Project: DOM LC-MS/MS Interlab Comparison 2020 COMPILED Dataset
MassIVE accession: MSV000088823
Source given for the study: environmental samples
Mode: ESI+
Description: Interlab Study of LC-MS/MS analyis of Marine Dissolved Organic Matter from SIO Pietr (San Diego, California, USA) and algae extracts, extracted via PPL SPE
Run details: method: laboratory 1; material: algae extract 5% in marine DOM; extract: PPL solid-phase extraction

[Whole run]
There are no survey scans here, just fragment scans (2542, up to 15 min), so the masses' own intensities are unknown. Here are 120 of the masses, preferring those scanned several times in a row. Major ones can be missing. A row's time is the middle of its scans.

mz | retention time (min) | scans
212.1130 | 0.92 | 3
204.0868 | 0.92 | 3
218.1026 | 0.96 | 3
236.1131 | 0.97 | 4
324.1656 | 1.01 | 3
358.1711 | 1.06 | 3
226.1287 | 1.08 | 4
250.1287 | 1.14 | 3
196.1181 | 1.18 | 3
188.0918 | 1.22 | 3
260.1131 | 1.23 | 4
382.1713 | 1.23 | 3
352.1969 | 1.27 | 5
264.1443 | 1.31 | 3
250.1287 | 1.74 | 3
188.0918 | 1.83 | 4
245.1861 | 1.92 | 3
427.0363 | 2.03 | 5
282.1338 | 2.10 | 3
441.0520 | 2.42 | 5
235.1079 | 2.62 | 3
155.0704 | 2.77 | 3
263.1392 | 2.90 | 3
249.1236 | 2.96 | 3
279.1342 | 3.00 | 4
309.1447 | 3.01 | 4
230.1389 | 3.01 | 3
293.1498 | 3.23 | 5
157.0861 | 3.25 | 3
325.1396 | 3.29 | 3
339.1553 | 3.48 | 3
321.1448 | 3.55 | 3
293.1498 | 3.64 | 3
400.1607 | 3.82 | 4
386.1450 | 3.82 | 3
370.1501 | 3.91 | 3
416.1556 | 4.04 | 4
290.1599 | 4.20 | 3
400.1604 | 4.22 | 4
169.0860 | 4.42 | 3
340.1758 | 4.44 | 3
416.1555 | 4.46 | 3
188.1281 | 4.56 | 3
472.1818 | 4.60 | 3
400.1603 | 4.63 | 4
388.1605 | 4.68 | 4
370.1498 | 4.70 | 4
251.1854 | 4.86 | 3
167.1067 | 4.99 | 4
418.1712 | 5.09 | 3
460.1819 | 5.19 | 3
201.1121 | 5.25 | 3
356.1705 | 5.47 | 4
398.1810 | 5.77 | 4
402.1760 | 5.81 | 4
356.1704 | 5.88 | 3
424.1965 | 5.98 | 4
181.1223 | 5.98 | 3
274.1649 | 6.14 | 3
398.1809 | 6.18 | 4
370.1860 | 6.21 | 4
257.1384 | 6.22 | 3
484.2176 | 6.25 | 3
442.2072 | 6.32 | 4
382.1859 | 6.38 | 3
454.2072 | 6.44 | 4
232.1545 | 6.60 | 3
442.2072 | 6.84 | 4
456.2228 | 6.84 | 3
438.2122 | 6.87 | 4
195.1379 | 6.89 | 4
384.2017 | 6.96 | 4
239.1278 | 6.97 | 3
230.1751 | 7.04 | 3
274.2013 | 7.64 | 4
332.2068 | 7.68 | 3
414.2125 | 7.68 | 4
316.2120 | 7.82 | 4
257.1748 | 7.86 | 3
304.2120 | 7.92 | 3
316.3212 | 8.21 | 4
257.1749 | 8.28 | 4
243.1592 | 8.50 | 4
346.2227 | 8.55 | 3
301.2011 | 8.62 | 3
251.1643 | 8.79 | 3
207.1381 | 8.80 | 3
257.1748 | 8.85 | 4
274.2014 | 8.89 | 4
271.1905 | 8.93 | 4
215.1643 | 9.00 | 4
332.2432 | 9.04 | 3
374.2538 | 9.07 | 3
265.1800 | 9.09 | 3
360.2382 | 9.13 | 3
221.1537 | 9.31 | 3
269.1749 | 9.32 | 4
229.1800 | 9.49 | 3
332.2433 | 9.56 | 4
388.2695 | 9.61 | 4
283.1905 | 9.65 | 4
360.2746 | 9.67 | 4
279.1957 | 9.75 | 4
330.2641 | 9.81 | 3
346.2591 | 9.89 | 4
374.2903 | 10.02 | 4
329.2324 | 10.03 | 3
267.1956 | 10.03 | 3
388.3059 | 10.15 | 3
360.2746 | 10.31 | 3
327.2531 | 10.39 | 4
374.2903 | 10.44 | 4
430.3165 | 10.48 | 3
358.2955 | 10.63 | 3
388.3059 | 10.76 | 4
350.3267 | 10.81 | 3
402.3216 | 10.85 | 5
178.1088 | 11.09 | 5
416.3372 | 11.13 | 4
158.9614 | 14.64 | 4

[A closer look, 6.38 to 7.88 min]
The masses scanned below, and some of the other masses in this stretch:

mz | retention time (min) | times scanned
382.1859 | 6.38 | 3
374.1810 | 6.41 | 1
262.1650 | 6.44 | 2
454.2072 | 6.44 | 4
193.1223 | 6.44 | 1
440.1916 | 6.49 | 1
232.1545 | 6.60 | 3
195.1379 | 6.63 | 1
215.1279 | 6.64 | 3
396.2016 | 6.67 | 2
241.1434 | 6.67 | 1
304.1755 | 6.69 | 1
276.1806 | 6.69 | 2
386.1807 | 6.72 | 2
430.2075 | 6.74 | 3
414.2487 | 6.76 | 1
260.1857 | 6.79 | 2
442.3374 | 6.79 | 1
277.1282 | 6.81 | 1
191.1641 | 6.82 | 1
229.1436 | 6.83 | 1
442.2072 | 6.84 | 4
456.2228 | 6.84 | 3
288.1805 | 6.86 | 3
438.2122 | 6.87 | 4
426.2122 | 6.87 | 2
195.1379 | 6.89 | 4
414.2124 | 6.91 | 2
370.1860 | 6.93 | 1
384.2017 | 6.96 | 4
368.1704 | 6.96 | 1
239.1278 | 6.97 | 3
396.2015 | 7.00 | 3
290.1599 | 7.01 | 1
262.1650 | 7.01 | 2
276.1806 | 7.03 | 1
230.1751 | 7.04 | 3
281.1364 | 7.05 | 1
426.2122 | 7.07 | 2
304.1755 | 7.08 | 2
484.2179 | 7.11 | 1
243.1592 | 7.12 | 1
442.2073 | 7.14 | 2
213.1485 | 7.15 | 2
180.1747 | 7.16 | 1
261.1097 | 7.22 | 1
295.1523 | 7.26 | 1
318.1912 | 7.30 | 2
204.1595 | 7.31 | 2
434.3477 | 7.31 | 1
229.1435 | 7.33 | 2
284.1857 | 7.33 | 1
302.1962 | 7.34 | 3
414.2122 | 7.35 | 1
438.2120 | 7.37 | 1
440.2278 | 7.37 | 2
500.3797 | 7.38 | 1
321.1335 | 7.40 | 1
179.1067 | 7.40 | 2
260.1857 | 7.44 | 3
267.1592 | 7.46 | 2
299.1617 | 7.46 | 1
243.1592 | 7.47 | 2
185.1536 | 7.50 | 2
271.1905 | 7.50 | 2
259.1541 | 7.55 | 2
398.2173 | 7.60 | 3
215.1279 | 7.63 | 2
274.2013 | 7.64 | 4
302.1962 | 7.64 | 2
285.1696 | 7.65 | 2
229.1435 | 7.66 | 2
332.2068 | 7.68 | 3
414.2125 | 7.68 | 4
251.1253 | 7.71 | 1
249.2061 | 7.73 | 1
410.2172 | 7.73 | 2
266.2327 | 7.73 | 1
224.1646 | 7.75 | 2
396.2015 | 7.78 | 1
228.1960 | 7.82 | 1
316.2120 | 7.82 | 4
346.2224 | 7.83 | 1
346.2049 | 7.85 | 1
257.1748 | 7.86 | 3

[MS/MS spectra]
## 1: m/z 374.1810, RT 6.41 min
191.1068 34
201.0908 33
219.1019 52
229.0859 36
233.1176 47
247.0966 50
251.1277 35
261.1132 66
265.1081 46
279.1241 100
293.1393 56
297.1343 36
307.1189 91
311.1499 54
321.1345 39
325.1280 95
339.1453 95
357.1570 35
Ion C17H28NO8+, likely [M+NH4]+ of C17H24O8; structure open. Confidence 0.99.
Assigned peaks: 191.1068 = C12H15O2+; 201.0908 = C13H13O2+; 229.0859 = C14H13O3+; 233.1176 = C14H17O3+; 247.0966 = C14H15O4+; 251.1277 = C14H19O4+; 261.1132 = C15H17O4+; 265.1081 = C14H17O5+; 293.1393 = C16H21O5+; 297.1343 = C15H21O6+ (loss of C2H7NO2); 307.1189 = C16H19O6+; 311.1499 = C16H23O6+ (loss of CH5NO2); 321.1345 = C17H21O6+ (loss of 2 H2O + NH3); 325.1280 = C16H21O7+

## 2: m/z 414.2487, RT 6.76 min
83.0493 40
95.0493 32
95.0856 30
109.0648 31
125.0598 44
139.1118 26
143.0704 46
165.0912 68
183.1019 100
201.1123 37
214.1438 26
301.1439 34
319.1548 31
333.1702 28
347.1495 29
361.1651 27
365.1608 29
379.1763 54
Ion C21H36NO7+, likely [M+H]+ of C21H35NO7; structure open. Confidence 0.85.
Assigned peaks: 83.0493 = C5H7O+; 95.0493 = C6H7O+; 95.0856 = C7H11+; 109.0648 = C7H9O+; 125.0598 = C7H9O2+; 139.1118 = C9H15O+; 143.0704 = C7H11O3+; 165.0912 = C10H13O2+; 183.1019 = C10H15O3+; 201.1123 = C10H17O4+; 214.1438 = C11H20NO3+; 301.1439 = C18H21O4+; 319.1548 = C18H23O5+; 333.1702 = C19H25O5+

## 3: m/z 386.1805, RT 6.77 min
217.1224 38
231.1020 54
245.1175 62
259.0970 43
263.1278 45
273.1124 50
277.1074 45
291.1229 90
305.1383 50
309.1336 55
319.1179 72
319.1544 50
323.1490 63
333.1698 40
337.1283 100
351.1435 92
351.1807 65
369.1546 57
Neutral losses: NH3 to 369.1546, H2O + NH3 to 351.1435. Ranked ion formulas (unconfirmed): C18H28NO8+ 0.81. The first would be C18H24O8 as [M+NH4]+. Under C18H28NO8+: peaks explained: 369.1546 C18H25O8+, 351.1435 C18H23O7+, 337.1283 C17H21O7+, 323.1490 C17H23O6+, 319.1179 C17H19O6+, 309.1336 C16H21O6+, 305.1383 C17H21O5+, 291.1229 C16H19O5+, 277.1074 C15H17O5+, 273.1124 C16H17O4+, 263.1278 C15H19O4+, 259.0970 C15H15O4+, 245.1175 C15H17O3+, 217.1224 C14H17O2+. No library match.

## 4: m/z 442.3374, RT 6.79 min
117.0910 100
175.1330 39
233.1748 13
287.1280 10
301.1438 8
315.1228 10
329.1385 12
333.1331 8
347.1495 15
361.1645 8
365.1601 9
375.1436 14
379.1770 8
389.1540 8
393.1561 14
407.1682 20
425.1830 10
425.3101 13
Likely PPG (7), CC(O)COC(C)COC(C)COC(C)COC(C)COC(C)COC(C)CO or a close isomer (C21H44O8, [M+NH4]+). Confidence 0.78.
Assigned peaks: 117.0910 = C6H13O2+; 175.1330 = C9H19O3+; 233.1748 = C12H25O4+; 425.3101 = C21H45O8+ (loss of NH3)
Ranked candidates for C21H44O8 [M+NH4]+: PPG (7), CC(O)COC(C)COC(C)COC(C)COC(C)COC(C)COC(C)CO: 16%; not listed: 84%

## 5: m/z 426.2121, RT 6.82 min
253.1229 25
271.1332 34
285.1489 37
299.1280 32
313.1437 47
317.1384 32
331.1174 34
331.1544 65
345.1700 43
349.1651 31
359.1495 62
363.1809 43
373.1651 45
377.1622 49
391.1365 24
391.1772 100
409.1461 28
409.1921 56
Ion C21H32NO8+, likely [M+NH4]+ of C21H28O8; structure open. Confidence 0.98.
Assigned peaks: 285.1489 = C18H21O3+; 299.1280 = C18H19O4+; 313.1437 = C19H21O4+; 317.1384 = C18H21O5+; 331.1174 = C18H19O6+; 331.1544 = C19H23O5+; 345.1700 = C20H25O5+; 349.1651 = C19H25O6+ (loss of C2H7NO2); 359.1495 = C20H23O6+; 363.1809 = C20H27O6+ (loss of CH5NO2); 373.1651 = C21H25O6+ (loss of 2 H2O + NH3)

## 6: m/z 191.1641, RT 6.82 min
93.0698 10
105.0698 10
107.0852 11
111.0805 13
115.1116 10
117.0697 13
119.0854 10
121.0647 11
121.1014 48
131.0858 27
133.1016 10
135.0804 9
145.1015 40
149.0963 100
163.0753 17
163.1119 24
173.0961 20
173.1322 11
Tentative composition C10H23O3+.

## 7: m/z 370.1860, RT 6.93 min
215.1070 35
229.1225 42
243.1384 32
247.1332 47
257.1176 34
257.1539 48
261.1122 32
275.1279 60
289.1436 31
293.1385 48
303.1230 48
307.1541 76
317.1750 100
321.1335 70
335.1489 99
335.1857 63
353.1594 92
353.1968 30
Ion C18H28NO7+, likely [M+NH4]+ of C18H24O7; structure open. Confidence 0.97.
Assigned peaks: 229.1225 = C15H17O2+; 243.1384 = C16H19O2+; 247.1332 = C15H19O3+; 257.1176 = C16H17O3+; 257.1539 = C17H21O2+; 261.1122 = C15H17O4+; 275.1279 = C16H19O4+; 289.1436 = C17H21O4+; 293.1385 = C16H21O5+ (loss of C2H7NO2); 303.1230 = C17H19O5+; 307.1541 = C17H23O5+ (loss of CH5NO2); 321.1335 = C17H21O6+; 335.1489 = C18H23O6+ (loss of H2O + NH3); 353.1594 = C18H25O7+ (loss of NH3)

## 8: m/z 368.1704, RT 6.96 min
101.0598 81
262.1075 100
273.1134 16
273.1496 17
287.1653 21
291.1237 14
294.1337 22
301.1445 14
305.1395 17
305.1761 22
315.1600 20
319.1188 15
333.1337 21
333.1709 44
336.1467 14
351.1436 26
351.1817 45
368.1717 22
Tentative composition C18H26NO7+. Confidence 0.62.
Assigned peaks: 101.0598 = C5H9O2+; 262.1075 = C14H16NO4+; 273.1134 = C16H17O4+; 273.1496 = C17H21O3+ (loss of CH5NO4); 291.1237 = C16H19O5+ (loss of C2H7NO2); 294.1337 = C15H20NO5+ (loss of C3H6O2); 305.1395 = C17H21O5+ (loss of CH5NO2); 319.1188 = C17H19O6+; 333.1337 = C18H21O6+ (loss of H2O + NH3); 351.1436 = C18H23O7+ (loss of NH3); 368.1717 = precursor

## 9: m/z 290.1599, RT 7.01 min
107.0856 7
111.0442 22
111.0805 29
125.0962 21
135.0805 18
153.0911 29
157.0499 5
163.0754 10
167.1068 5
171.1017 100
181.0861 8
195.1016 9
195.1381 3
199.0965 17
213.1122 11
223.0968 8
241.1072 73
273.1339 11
Composition C13H24NO6+; not identified further. Confidence 1.00.
Assigned peaks: 107.0856 = C8H11+; 111.0442 = C6H7O2+; 111.0805 = C7H11O+; 125.0962 = C8H13O+; 135.0805 = C9H11O+; 153.0911 = C9H13O2+; 157.0499 = C7H9O4+; 163.0754 = C10H11O2+; 167.1068 = C10H15O2+; 171.1017 = C9H15O3+; 181.0861 = C10H13O3+; 195.1016 = C11H15O3+; 199.0965 = C10H15O4+ (loss of C3H9NO2); 213.1122 = C11H17O4+ (loss of C2H7NO2); 223.0968 = C12H15O4+; 241.1072 = C12H17O5+; 273.1339 = C13H21O6+ (loss of NH3)

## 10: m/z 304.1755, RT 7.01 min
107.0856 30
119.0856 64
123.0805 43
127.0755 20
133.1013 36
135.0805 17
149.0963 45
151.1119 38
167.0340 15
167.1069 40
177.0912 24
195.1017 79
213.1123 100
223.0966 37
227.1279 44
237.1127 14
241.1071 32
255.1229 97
Ion C14H26NO6+, likely [M+NH4]+ of C14H22O6; structure open. Confidence 1.00.
Assigned peaks: 107.0856 = C8H11+; 119.0856 = C9H11+; 123.0805 = C8H11O+; 127.0755 = C7H11O2+; 133.1013 = C10H13+; 135.0805 = C9H11O+; 149.0963 = C10H13O+; 151.1119 = C10H15O+; 167.0340 = C8H7O4+; 167.1069 = C10H15O2+; 177.0912 = C11H13O2+; 195.1017 = C11H15O3+; 213.1123 = C11H17O4+ (loss of C3H9NO2); 223.0966 = C12H15O4+; 227.1279 = C12H19O4+ (loss of C2H7NO2); 237.1127 = C13H17O4+; 241.1071 = C12H17O5+; 255.1229 = C13H19O5+

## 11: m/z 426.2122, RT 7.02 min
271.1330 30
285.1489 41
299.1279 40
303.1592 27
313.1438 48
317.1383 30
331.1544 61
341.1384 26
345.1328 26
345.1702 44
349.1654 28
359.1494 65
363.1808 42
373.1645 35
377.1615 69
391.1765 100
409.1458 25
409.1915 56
Ion C21H32NO8+, likely [M+NH4]+ of C21H28O8; structure open. Confidence 0.98.
Assigned peaks: 285.1489 = C18H21O3+; 299.1279 = C18H19O4+; 303.1592 = C18H23O4+; 313.1438 = C19H21O4+; 317.1383 = C18H21O5+; 331.1544 = C19H23O5+; 341.1384 = C20H21O5+; 345.1328 = C19H21O6+; 345.1702 = C20H25O5+; 349.1654 = C19H25O6+ (loss of C2H7NO2); 359.1494 = C20H23O6+; 363.1808 = C20H27O6+ (loss of CH5NO2); 373.1645 = C21H25O6+ (loss of 2 H2O + NH3); 391.1765 = C21H27O7+ (loss of H2O + NH3)

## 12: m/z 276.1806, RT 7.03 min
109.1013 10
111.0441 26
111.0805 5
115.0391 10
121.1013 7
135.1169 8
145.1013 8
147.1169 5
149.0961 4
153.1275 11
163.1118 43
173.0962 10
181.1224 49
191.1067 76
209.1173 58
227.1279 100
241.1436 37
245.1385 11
Composition C13H26NO5+; not identified further. Confidence 1.00.
Assigned peaks: 109.1013 = C8H13+; 111.0441 = C6H7O2+; 111.0805 = C7H11O+; 115.0391 = C5H7O3+; 121.1013 = C9H13+; 135.1169 = C10H15+; 145.1013 = C11H13+; 147.1169 = C11H15+; 153.1275 = C10H17O+; 163.1118 = C11H15O+; 173.0962 = C12H13O+; 181.1224 = C11H17O2+; 191.1067 = C12H15O2+; 209.1173 = C12H17O3+; 227.1279 = C12H19O4+; 241.1436 = C13H21O4+ (loss of H2O + NH3); 245.1385 = C12H21O5+ (loss of CH5N)

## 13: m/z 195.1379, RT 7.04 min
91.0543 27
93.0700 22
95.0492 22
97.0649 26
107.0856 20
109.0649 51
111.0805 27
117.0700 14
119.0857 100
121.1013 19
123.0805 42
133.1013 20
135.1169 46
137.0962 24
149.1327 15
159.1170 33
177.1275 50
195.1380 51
Composition C12H19O2+; not identified further. Confidence 1.00.
Assigned peaks: 91.0543 = C7H7+; 93.0700 = C7H9+; 95.0492 = C6H7O+; 97.0649 = C6H9O+ (loss of C6H10O); 107.0856 = C8H11+ (loss of C4H8O2); 109.0649 = C7H9O+ (loss of C5H10O); 111.0805 = C7H11O+ (loss of C5H8O); 117.0700 = C9H9+; 119.0857 = C9H11+ (loss of C3H8O2); 121.1013 = C9H13+ (loss of C3H6O2); 123.0805 = C8H11O+ (loss of C4H8O); 133.1013 = C10H13+ (loss of C2H6O2); 135.1169 = C10H15+ (loss of C2H4O2); 137.0962 = C9H13O+ (loss of C3H6O); 149.1327 = C11H17+ (loss of CH2O2); 159.1170 = C12H15+ (loss of 2 H2O); 177.1275 = C12H17O+ (loss of H2O); 195.1380 = precursor

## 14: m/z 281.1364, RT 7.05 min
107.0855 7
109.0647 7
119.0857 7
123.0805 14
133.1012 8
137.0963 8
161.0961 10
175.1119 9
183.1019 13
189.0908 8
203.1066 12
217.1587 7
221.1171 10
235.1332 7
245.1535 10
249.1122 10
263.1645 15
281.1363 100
Composition C13H22NaO5+; not identified further. This ion alone may not settle the call. Confidence 0.98.
Assigned peaks: 107.0855 = C8H11+; 109.0647 = C7H9O+; 119.0857 = C9H11+; 123.0805 = C8H11O+; 133.1012 = C10H13+; 137.0963 = C9H13O+; 161.0961 = C11H13O+; 175.1119 = C12H15O+; 183.1019 = C10H15O3+ (loss of C3H7NaO2); 189.0908 = C12H13O2+; 203.1066 = C13H15O2+; 221.1171 = C13H17O3+; 281.1363 = precursor

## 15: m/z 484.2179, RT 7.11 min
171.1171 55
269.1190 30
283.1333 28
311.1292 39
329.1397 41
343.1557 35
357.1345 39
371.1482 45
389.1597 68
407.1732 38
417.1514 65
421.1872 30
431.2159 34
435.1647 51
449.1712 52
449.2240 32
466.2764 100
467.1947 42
Composition C23H34NO10+; not identified further.

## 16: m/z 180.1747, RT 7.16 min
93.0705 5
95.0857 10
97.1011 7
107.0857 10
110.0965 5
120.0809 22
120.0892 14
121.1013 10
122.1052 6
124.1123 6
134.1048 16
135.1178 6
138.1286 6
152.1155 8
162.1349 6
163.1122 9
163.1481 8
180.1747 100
Composition C12H22N+; not identified further. Possibly formed in the source.

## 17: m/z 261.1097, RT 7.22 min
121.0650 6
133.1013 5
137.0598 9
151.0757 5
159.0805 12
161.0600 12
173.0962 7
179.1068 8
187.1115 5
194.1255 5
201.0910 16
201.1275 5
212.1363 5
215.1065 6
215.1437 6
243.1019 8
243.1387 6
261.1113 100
Ion C13H18NaO4+, likely [M+Na]+ of C13H18O4; structure open. A better scan would help confirm this. Confidence 0.82.
Assigned peaks: 121.0650 = C8H9O+; 133.1013 = C10H13+; 137.0598 = C8H9O2+; 151.0757 = C9H11O2+; 159.0805 = C11H11O+; 161.0600 = C10H9O2+; 173.0962 = C12H13O+; 179.1068 = C11H15O2+ (loss of C2H3NaO2); 187.1115 = C13H15O+; 201.0910 = C13H13O2+; 261.1113 = precursor

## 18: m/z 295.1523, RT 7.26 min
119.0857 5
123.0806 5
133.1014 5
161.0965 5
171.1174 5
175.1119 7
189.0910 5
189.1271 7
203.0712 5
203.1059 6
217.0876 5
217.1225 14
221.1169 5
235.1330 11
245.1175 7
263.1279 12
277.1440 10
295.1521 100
Tentatively the lipid FA 13:2;O3 methyl ester (C14H24O5, [M+Na]+). This ion alone may not settle the call. Confidence 0.51.
Assigned peaks: 119.0857 = C9H11+; 123.0806 = C8H11O+; 133.1014 = C10H13+; 161.0965 = C11H13O+; 171.1174 = C13H15+; 175.1119 = C12H15O+; 189.0910 = C12H13O2+; 189.1271 = C13H17O+; 203.1059 = C13H15O2+; 217.1225 = C14H17O2+; 221.1169 = C13H17O3+; 235.1330 = C14H19O3+; 295.1521 = precursor

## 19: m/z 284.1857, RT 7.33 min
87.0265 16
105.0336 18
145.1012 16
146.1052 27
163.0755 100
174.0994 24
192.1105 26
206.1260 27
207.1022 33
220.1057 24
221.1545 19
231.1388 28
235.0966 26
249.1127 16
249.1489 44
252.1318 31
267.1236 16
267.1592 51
Composition C15H26NO4+; not identified further. A better scan would help confirm this.

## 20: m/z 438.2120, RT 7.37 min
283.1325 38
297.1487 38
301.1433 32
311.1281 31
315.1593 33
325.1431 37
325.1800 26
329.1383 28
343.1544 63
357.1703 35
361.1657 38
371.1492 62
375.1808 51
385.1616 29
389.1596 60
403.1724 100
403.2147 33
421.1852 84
Ion C22H32NO8+, likely [M+NH4]+ of C22H28O8; structure open. Confidence 0.97.
Assigned peaks: 297.1487 = C19H21O3+; 301.1433 = C18H21O4+; 311.1281 = C19H19O4+; 315.1593 = C19H23O4+; 325.1431 = C20H21O4+; 325.1800 = C21H25O3+; 329.1383 = C19H21O5+; 343.1544 = C20H23O5+; 357.1703 = C21H25O5+; 361.1657 = C20H25O6+ (loss of C2H7NO2); 371.1492 = C21H23O6+; 375.1808 = C21H27O6+ (loss of CH5NO2); 389.1596 = C21H25O7+; 421.1852 = C22H29O8+ (loss of NH3)

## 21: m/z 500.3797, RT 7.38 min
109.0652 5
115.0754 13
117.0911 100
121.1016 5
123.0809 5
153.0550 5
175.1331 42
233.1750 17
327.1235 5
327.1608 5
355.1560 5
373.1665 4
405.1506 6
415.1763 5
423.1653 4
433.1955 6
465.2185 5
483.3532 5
Likely PPG (8), CC(O)COC(C)COC(C)COC(C)COC(C)COC(C)COC(C)COC(C)CO or a close isomer (C24H50O9, [M+NH4]+). Confidence 0.80. Class: Organooxygen compounds.
Assigned peaks: 109.0652 = C7H9O+; 115.0754 = C6H11O2+; 117.0911 = C6H13O2+; 121.1016 = C9H13+; 123.0809 = C8H11O+; 153.0550 = C8H9O3+; 175.1331 = C9H19O3+; 233.1750 = C12H25O4+; 483.3532 = C24H51O9+ (loss of NH3)
Ranked candidates for C24H50O9 [M+NH4]+: PPG (8), CC(O)COC(C)COC(C)COC(C)COC(C)COC(C)COC(C)COC(C)CO: 21%; not listed: 79%

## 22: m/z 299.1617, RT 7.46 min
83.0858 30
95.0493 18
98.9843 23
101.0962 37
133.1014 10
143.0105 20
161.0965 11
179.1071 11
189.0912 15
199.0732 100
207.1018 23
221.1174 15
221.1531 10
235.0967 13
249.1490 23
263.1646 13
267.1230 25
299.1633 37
Likely Bis(2-butoxyethyl) hydrogen phosphate, CCCCOCCOP(=O)(O)OCCOCCCC or a close isomer (C12H27O6P, [M+H]+). Confidence 0.78.
Assigned peaks: 83.0858 = C6H11+; 95.0493 = C6H7O+; 98.9843 = H4O4P+; 101.0962 = C6H13O+; 133.1014 = C10H13+; 143.0105 = C2H8O5P+; 161.0965 = C11H13O+; 179.1071 = C11H15O2+; 199.0732 = C6H16O5P+; 299.1633 = precursor
Ranked candidates for C12H27O6P [M+H]+: Bis(2-butoxyethyl) hydrogen phosphate, CCCCOCCOP(=O)(O)OCCOCCCC: 27%; not listed: 73%

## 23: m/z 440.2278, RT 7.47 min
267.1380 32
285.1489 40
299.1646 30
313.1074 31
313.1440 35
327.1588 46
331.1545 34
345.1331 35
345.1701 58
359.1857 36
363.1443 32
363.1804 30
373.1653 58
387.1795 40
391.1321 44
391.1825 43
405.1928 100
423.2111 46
Ion C22H34NO8+, likely [M+NH4]+ of C22H30O8; structure open. Confidence 0.96.
Assigned peaks: 299.1646 = C19H23O3+; 313.1440 = C19H21O4+; 327.1588 = C20H23O4+; 331.1545 = C19H23O5+; 345.1331 = C19H21O6+; 345.1701 = C20H25O5+; 359.1857 = C21H27O5+; 363.1443 = C19H23O7+; 363.1804 = C20H27O6+ (loss of C2H7NO2); 373.1653 = C21H25O6+; 387.1795 = C22H27O6+ (loss of 2 H2O + NH3)

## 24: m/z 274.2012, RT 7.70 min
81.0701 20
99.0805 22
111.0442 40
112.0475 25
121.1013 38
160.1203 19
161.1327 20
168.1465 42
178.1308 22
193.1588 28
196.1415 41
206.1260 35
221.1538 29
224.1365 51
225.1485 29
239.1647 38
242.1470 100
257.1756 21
Ion C14H28NO4+, likely [M+NH4]+ of C14H24O4; structure open. Confidence 0.96.
Assigned peaks: 81.0701 = C6H9+; 99.0805 = C6H11O+; 111.0442 = C6H7O2+; 121.1013 = C9H13+; 161.1327 = C12H17+; 193.1588 = C13H21O+; 221.1538 = C14H21O2+ (loss of 2 H2O + NH3); 225.1485 = C13H21O3+; 239.1647 = C14H23O3+ (loss of H2O + NH3); 257.1756 = C14H25O4+ (loss of NH3)

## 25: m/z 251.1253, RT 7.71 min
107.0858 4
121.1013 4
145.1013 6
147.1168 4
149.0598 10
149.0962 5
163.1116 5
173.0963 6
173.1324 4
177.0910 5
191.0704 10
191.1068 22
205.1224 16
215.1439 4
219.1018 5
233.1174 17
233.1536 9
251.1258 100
Ion C12H20NaO4+, likely [M+Na]+ of C12H20O4; structure open. Confidence 0.90.
Assigned peaks: 107.0858 = C8H11+; 121.1013 = C9H13+; 145.1013 = C11H13+; 147.1168 = C11H15+; 149.0598 = C9H9O2+; 149.0962 = C10H13O+; 163.1116 = C11H15O+; 173.0963 = C12H13O+; 177.0910 = C11H13O2+; 191.1068 = C12H15O2+; 251.1258 = precursor

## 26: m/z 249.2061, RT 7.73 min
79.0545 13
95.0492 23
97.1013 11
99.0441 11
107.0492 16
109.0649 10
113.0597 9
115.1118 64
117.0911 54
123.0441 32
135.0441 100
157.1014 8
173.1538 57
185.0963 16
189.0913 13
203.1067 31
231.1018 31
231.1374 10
Ion C13H29O4+, likely [M+H]+ of C13H28O4; structure open.

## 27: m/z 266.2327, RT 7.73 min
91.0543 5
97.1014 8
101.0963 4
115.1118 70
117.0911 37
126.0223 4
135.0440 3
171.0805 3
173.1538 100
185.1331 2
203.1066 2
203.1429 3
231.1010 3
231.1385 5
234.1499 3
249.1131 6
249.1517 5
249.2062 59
Elutes with scan 26, and the two masses fit one molecule, C13H28O4, as [M+H]+ there and [M+NH4]+ here. [M+NH4]+ of C13H28O4; best candidate, uncertain: Tri(propylene glycol) butyl ether, CCCCOCC(C)OCC(C)OCC(C)O. Confidence 0.69.
Assigned peaks: 91.0543 = C7H7+; 97.1014 = C7H13+; 115.1118 = C7H15O+; 117.0911 = C6H13O2+; 173.1538 = C10H21O2+; 249.2062 = C13H29O4+ (loss of NH3)
Ranked candidates for C13H28O4 [M+NH4]+: Tri(propylene glycol) butyl ether, CCCCOCC(C)OCC(C)OCC(C)O: 69%; 3-[3-(3-butoxypropoxy)propoxy]propan-1-ol, CCCCOCCCOCCCOCCCO: 8%; not listed: 23%

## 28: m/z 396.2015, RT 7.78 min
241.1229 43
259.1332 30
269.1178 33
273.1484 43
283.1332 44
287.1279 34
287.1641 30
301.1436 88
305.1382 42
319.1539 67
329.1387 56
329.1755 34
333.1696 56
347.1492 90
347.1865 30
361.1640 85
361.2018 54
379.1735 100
Ion C20H30NO7+, likely [M+NH4]+ of C20H26O7; structure open. Confidence 0.95.
Assigned peaks: 259.1332 = C16H19O3+; 269.1178 = C17H17O3+; 273.1484 = C17H21O3+; 283.1332 = C18H19O3+; 287.1279 = C17H19O4+; 287.1641 = C18H23O3+; 301.1436 = C18H21O4+; 305.1382 = C17H21O5+ (loss of C3H9NO2); 319.1539 = C18H23O5+ (loss of C2H7NO2); 329.1387 = C19H21O5+; 333.1696 = C19H25O5+ (loss of CH5NO2); 347.1492 = C19H23O6+; 361.1640 = C20H25O6+ (loss of H2O + NH3)

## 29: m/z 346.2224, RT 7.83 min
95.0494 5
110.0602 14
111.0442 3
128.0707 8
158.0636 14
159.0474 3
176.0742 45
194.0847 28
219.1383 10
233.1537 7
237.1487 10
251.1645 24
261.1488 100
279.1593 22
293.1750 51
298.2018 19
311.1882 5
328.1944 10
Ion C17H32NO6+, likely [M+NH4]+ of C17H28O6; structure open. A better scan would help confirm this. Confidence 0.92.
Assigned peaks: 95.0494 = C6H7O+; 219.1383 = C14H19O2+; 233.1537 = C15H21O2+; 237.1487 = C14H21O3+; 251.1645 = C15H23O3+; 261.1488 = C16H21O3+; 279.1593 = C16H23O4+; 293.1750 = C17H25O4+ (loss of 2 H2O + NH3); 298.2018 = C16H28NO4+ (loss of CH4O2)

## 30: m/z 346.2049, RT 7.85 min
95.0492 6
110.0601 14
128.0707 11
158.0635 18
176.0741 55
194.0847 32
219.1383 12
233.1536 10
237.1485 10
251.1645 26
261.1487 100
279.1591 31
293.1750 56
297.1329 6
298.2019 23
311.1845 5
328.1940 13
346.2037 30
Neutral losses: H2O to 328.1940, CH4S to 298.2019. Ranked ion formulas (unconfirmed): C17H32NO4S+ 0.73. The first would be C17H31NO4S as [M+H]+. Under C17H32NO4S+: assigned ions: 328.1940 C17H30NO3S+, 298.2019 C16H28NO4+, 251.1645 C15H23O3+, 237.1485 C14H21O3+, 233.1536 C15H21O2+, 219.1383 C14H19O2+, 194.0847 C7H16NO3S+, 176.0741 C7H14NO2S+, 158.0635 C7H12NOS+, 128.0707 C6H10NO2+, 110.0601 C6H8NO+, 95.0492 C6H7O+. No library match.

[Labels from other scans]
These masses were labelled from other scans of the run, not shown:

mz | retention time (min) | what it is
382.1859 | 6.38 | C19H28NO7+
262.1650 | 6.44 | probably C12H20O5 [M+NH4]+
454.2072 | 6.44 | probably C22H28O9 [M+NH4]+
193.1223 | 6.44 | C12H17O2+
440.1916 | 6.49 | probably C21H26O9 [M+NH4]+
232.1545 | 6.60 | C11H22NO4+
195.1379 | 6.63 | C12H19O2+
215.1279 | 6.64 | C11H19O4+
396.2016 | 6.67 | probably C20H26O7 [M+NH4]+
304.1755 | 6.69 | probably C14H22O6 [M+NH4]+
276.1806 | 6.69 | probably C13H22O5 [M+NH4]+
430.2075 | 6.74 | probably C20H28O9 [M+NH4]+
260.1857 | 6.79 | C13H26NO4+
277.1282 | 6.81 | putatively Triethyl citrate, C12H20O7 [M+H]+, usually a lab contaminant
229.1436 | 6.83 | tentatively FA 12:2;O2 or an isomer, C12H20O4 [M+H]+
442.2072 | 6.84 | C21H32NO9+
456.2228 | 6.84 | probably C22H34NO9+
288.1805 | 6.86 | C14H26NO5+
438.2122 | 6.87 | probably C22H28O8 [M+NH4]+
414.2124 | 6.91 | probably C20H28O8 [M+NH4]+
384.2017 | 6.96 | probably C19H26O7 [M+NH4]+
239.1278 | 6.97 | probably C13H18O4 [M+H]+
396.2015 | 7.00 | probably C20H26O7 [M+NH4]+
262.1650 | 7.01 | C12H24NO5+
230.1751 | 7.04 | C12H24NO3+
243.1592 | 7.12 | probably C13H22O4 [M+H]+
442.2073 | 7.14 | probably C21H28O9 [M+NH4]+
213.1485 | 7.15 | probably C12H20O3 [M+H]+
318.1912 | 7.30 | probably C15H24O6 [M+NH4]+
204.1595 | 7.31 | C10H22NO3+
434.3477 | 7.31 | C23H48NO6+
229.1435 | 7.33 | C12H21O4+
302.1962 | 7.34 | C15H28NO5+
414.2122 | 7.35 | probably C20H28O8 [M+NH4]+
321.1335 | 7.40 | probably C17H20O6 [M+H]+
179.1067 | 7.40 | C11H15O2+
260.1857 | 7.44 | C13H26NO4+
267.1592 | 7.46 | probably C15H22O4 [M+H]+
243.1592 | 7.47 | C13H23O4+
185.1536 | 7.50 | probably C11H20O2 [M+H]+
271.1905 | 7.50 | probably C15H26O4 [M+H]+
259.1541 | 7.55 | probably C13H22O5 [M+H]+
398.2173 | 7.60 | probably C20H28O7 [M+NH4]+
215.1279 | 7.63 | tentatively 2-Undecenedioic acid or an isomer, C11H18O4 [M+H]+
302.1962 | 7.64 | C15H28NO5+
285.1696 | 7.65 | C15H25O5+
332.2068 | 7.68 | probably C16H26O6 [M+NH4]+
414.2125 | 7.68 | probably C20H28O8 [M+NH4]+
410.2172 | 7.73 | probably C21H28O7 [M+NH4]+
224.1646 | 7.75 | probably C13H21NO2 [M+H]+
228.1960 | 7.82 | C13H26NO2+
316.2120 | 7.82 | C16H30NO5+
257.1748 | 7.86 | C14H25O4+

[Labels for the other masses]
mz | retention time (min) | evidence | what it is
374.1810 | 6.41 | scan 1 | probably C17H24O8 [M+NH4]+
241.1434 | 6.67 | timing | probably [M+H-H2O]+ of the molecule that gives 276.1806 (C13H22O5)
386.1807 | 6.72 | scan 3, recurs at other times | unassigned (perhaps background, or a peak's tail)
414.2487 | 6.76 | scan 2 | probably C21H35NO7 [M+H]+
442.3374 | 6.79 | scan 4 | likely PPG (7) or an isomer, C21H44O8 [M+NH4]+, usually a lab contaminant
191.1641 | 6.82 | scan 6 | tentatively C10H23O3+
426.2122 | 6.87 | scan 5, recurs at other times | probably C21H28O8 [M+NH4]+ (perhaps background, or a peak's tail)
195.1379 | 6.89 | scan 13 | C12H19O2+
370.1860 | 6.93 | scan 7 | probably C18H24O7 [M+NH4]+
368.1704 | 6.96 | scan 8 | tentatively C18H26NO7+
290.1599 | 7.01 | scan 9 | C13H24NO6+
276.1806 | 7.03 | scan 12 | C13H26NO5+
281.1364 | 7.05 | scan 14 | probably C13H22NaO5+
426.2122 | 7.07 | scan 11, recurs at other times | probably C21H28O8 [M+NH4]+ (perhaps background, or a peak's tail)
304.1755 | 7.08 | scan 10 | probably C14H22O6 [M+NH4]+
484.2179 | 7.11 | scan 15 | probably C23H34NO10+
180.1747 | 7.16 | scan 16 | probably C12H22N+
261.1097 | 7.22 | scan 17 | probably C13H18O4 [M+Na]+
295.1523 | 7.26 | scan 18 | tentatively FA 13:2;O3 methyl ester, C14H24O5 [M+Na]+
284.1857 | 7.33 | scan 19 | probably C15H26NO4+
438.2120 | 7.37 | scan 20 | probably C22H28O8 [M+NH4]+
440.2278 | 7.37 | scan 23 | probably C22H30O8 [M+NH4]+
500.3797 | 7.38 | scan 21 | likely PPG (8) or an isomer, C24H50O9 [M+NH4]+, usually a lab contaminant
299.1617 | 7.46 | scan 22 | likely Bis(2-butoxyethyl) hydrogen phosphate or an isomer, C12H27O6P [M+H]+, usually a lab contaminant
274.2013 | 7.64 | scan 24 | probably C14H24O4 [M+NH4]+
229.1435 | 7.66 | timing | probably [M+H]+ of the molecule that gives 251.1253 (C12H20O4)
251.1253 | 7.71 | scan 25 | probably C12H20O4 [M+Na]+
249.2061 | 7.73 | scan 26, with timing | probably [M+H]+ of the molecule that gives 266.2327 (tentatively Tri(propylene glycol) butyl ether), usually a lab contaminant
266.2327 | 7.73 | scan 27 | tentatively Tri(propylene glycol) butyl ether, C13H28O4 [M+NH4]+, usually a lab contaminant
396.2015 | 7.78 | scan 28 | probably C20H26O7 [M+NH4]+
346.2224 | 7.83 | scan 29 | probably C17H28O6 [M+NH4]+
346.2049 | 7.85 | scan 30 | unassigned

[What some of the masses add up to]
- At 6.69 min, 2 masses probably come from one molecule, C13H22O5: 276.1806 [M+NH4]+ and 241.1434 [M+H-H2O]+.
- At 7.71 min, 2 masses probably come from one molecule, C12H20O4: 251.1253 [M+Na]+ and 229.1435 [M+H]+.
- At 7.73 min, 2 masses probably come from one molecule, tentatively Tri(propylene glycol) butyl ether (C13H28O4), usually a lab contaminant: 266.2327 [M+NH4]+ and 249.2061 [M+H]+.